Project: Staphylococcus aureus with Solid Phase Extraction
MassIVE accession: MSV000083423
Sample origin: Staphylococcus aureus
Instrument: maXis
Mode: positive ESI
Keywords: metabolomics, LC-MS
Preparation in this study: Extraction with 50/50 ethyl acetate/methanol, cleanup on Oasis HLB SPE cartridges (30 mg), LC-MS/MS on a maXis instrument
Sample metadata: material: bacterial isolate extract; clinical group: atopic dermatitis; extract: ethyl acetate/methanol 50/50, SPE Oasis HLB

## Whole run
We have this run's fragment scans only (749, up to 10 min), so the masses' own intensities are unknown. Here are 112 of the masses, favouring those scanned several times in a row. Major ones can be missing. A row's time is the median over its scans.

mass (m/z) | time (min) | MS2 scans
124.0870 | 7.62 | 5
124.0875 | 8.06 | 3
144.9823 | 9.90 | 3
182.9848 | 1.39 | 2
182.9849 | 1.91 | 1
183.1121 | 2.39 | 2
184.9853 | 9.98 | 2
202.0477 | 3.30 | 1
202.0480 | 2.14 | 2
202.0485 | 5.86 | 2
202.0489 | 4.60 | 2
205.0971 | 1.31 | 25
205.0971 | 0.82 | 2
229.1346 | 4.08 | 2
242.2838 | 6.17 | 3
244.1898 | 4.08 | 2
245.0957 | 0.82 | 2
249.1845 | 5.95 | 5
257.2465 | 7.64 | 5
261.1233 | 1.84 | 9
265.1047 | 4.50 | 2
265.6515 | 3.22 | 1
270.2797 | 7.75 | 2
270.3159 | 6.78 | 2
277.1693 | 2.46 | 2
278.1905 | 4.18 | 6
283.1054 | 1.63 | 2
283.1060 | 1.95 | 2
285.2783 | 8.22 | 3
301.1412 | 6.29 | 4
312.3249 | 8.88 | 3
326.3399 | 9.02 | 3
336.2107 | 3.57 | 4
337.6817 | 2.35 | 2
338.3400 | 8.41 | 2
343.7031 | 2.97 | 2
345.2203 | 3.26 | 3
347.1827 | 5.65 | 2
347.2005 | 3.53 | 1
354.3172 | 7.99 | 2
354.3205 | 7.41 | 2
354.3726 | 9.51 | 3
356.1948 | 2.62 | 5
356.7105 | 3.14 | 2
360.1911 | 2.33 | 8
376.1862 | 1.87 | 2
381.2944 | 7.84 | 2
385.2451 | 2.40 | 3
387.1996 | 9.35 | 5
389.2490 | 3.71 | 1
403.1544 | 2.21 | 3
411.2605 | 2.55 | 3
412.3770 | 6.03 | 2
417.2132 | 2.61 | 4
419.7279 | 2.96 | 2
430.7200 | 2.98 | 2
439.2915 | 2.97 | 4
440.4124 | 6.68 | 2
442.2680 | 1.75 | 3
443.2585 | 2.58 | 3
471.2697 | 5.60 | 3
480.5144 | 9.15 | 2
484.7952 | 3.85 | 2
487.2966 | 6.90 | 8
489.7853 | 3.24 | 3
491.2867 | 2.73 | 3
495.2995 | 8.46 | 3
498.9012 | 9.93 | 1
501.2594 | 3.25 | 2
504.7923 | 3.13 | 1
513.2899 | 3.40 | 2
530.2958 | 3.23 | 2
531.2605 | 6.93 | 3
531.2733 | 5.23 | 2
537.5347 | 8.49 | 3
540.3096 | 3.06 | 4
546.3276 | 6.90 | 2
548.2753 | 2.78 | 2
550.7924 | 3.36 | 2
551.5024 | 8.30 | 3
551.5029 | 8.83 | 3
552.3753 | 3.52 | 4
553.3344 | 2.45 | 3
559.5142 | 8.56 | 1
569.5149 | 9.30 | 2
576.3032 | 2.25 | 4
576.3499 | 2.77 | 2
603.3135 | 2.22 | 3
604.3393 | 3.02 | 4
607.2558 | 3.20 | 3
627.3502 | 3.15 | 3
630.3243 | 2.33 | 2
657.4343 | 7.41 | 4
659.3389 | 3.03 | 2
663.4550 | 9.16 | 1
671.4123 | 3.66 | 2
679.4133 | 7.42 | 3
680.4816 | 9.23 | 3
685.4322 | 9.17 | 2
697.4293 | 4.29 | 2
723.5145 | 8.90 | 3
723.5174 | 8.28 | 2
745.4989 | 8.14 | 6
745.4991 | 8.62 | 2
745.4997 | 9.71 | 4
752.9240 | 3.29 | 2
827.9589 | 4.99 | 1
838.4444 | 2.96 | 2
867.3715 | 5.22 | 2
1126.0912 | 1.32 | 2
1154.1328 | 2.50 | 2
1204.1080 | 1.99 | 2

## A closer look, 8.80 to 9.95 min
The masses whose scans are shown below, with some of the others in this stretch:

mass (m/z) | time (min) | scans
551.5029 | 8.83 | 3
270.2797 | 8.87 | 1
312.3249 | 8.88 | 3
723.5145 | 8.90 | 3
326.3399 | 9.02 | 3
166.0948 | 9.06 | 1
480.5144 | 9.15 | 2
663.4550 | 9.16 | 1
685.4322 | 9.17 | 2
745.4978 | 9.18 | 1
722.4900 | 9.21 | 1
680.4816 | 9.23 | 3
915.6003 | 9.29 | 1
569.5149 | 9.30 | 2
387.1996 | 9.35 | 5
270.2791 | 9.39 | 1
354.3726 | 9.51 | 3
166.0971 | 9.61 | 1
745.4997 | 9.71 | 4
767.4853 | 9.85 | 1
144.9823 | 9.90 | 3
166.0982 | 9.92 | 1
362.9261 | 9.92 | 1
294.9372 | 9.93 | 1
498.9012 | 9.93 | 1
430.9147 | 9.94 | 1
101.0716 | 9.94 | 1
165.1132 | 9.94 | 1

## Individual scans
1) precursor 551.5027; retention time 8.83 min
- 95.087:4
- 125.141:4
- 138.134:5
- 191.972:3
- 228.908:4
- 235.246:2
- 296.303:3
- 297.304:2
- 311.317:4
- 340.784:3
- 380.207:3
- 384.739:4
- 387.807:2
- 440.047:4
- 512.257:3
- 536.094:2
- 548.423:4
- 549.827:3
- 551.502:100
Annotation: Ion formula probably C35H67O4+. This scan alone may not settle the call.

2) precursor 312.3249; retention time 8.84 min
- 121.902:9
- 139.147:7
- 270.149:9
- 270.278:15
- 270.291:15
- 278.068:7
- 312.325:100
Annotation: Ion formula probably C20H42NO+.
Assigned peaks:
139.147 C10H19+ loss of C10H23NO
270.278 C17H36NO+ loss of C3H6
312.325 precursor
Structure candidates for C20H41NO [M+H]+, most likely first:
N-propylheptadecanamide, CCCCCCCCCCCCCCCCC(=O)NCCC, p=10%
N-propan-2-ylheptadecanamide, CCCCCCCCCCCCCCCCC(=O)NC(C)C, p=4%
other, p=86%

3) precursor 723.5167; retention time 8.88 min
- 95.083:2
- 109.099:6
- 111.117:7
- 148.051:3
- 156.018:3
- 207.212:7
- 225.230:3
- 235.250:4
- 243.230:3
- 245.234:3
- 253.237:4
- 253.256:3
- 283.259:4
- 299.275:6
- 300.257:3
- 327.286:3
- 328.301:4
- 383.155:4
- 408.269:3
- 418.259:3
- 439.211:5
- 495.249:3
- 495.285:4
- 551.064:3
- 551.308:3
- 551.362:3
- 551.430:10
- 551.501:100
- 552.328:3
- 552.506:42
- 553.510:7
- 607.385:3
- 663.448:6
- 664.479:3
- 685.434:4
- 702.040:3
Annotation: Likely formula C38H75O10P ([M+H]+, ion C38H76O10P+). Class: Glycerophospholipids. This scan alone may not settle the call.
Assigned peaks:
109.099 C8H13+
111.117 C8H15+
299.275 C22H35+
439.211 C19H36O9P+
551.501 C35H67O4+ loss of C3H9O6P

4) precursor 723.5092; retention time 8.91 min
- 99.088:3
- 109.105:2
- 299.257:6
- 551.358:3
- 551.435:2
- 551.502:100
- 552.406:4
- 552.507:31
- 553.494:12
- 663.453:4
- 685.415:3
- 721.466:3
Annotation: Ion formula probably C38H76O10P+.
Assigned peaks:
299.257 C18H35O3+
551.502 C35H67O4+ loss of C3H9O6P

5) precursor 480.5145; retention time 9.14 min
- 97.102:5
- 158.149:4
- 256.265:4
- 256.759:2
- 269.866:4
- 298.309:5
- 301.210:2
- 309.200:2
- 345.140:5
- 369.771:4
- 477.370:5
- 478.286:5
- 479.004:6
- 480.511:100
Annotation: Ion formula probably C32H66NO+. This scan alone may not settle the call.

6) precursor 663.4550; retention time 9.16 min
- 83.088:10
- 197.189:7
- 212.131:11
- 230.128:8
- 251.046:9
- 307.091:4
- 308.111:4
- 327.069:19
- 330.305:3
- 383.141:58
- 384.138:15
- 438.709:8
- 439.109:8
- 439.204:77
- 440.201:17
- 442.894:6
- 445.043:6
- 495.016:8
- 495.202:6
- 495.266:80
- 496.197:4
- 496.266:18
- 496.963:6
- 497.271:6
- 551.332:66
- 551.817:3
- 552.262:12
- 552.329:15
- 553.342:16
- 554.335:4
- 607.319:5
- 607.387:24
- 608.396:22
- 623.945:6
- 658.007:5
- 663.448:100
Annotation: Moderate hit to Tris(2,4-di-tert-butylphenyl)phosphate, C(C)(C)(C)c1ccc(OP(=O)(Oc2ccc(C(C)(C)C)cc2C(C)(C)C)Oc2ccc(C(C)(C)C)cc2C(C)(C)C)c(C(C)(C)C)c1; C42H63O4P as [M+H]+. The formula is firmer than the structure.
Assigned peaks:
383.141 C22H24O4P+
439.204 C26H32O4P+
495.266 C30H40O4P+ loss of C12H24
551.332 C34H48O4P+ loss of C8H16
607.387 C38H56O4P+ loss of C4H8
663.448 precursor

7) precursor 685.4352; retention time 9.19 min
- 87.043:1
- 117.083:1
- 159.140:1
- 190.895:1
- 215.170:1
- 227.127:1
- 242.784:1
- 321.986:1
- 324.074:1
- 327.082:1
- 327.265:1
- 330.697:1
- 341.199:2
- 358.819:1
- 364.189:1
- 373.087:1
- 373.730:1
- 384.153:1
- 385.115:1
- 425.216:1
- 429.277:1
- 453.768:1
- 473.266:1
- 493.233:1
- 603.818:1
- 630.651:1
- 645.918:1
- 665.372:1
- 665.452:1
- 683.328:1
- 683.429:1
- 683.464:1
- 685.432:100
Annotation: Elutes with scan 6, and the two masses fit one molecule, C42H63O4P, as [M+H]+ there and [M+Na]+ here. So this ion is probably C42H63NaO4P+.

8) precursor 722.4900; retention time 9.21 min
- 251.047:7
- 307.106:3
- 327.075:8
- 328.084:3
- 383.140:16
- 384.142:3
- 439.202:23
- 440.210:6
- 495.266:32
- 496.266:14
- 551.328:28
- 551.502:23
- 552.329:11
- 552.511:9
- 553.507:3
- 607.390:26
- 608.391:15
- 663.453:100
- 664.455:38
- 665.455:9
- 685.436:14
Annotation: Ion formula probably C44H69NO5P+.
Assigned peaks:
327.075 C18H16O4P+
439.202 C26H32O4P+
495.266 C30H40O4P+
551.328 C34H48O4P+ loss of C10H21NO
552.511 C38H66NO+ loss of C6H3O4P
607.390 C38H56O4P+ loss of C6H13NO
608.391 C37H55NO4P+ loss of C7H14O
663.453 C42H64O4P+ loss of C2H5NO

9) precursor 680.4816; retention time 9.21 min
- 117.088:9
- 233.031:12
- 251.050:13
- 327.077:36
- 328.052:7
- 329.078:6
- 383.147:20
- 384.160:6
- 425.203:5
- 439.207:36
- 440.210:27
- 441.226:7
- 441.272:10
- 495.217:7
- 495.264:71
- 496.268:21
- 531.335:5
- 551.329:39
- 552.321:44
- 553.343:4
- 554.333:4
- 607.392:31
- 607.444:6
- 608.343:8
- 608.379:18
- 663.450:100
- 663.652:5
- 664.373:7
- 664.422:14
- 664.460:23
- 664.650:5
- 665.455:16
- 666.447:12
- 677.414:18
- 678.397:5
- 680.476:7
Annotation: Elutes with scan 6, and together they fit one molecule, C42H63O4P, as [M+H]+ there and [M+NH4]+ here. So this ion is probably C42H67NO4P+.
Assigned peaks:
439.207 C26H32O4P+
495.264 C30H40O4P+ loss of C12H27N
551.329 C34H48O4P+ loss of C8H19N
552.321 C33H47NO4P+ loss of C9H20
553.343 C34H50O4P+ loss of C8H17N
554.333 C33H49NO4P+ loss of C9H18
607.392 C38H56O4P+ loss of C4H11N
608.379 C37H55NO4P+ loss of C5H12
663.450 C42H64O4P+ loss of NH3
680.476 precursor

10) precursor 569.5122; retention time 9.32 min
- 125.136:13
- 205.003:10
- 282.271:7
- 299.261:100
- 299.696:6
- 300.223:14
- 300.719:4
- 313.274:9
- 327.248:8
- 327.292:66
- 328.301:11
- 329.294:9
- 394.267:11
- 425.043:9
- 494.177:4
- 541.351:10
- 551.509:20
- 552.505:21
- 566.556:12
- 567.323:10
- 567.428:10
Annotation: Ion formula probably C35H69O5+. Some main peaks are unassigned, so the spectrum may be mixed.

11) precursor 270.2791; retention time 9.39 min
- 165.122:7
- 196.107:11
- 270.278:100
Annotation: Ion formula probably C17H36NO+. This scan alone may not settle the call.

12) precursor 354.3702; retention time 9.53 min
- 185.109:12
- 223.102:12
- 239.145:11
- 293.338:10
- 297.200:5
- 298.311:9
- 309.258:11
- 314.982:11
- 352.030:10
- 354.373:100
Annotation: Ion formula C23H48NO+; adduct and structure open. This scan alone may not settle the call.

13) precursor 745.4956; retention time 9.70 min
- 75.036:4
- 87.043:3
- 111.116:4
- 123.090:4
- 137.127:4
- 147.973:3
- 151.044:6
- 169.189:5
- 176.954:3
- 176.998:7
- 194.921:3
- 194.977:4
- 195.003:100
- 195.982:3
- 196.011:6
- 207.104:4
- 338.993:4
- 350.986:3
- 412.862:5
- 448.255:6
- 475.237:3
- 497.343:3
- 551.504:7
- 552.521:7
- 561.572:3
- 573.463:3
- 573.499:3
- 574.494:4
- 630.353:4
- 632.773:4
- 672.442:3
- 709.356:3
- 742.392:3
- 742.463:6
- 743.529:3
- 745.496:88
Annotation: Likely formula C38H75O10P ([M+Na]+, ion C38H75NaO10P+).

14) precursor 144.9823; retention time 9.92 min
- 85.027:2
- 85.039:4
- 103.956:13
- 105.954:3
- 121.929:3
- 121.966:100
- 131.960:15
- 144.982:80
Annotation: Ion formula probably C5H2N2NaS+. This scan alone may not settle the call. Some main peaks are unassigned, so the spectrum may be mixed.

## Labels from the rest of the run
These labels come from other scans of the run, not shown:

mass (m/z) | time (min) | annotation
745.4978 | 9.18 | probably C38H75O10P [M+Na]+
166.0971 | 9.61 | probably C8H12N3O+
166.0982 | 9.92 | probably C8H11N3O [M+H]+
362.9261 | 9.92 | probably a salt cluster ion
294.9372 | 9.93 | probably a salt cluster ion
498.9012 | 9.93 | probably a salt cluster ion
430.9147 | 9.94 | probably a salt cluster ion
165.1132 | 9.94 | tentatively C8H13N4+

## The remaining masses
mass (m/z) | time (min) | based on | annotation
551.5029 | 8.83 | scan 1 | tentatively C35H67O4+
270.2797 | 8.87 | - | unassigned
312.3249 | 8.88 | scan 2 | tentatively C20H42NO+
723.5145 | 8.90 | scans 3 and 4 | probably C38H75O10P [M+H]+
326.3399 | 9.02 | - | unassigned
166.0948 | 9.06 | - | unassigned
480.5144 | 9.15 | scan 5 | tentatively C32H66NO+
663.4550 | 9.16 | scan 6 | tentatively Tris(2,4-di-tert-butylphenyl)phosphate or an isomer, C42H63O4P [M+H]+, usually a lab contaminant
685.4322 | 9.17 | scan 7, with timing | probably [M+Na]+ of the molecule that gives 663.4550 (tentatively Tris(2,4-di-tert-butylphenyl)phosphate or an isomer), usually a lab contaminant
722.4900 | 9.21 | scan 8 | tentatively C44H69NO5P+
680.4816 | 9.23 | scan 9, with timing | probably [M+NH4]+ of the molecule that gives 663.4550 (tentatively Tris(2,4-di-tert-butylphenyl)phosphate or an isomer), usually a lab contaminant
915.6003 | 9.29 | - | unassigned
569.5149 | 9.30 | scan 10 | tentatively C35H69O5+ (the spectrum may be mixed)
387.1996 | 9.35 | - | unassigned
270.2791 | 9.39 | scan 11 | tentatively C17H36NO+
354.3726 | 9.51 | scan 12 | probably C23H48NO+
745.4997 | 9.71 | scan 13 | probably C38H75O10P [M+Na]+
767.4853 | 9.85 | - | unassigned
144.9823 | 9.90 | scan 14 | tentatively C5H2N2NaS+ (the spectrum may be mixed)
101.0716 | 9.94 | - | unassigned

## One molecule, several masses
- At 9.16 min, 3 masses probably come from one molecule, tentatively Tris(2,4-di-tert-butylphenyl)phosphate or an isomer (C42H63O4P), usually a lab contaminant: 663.4550 [M+H]+, 685.4322 [M+Na]+ and 680.4816 [M+NH4]+.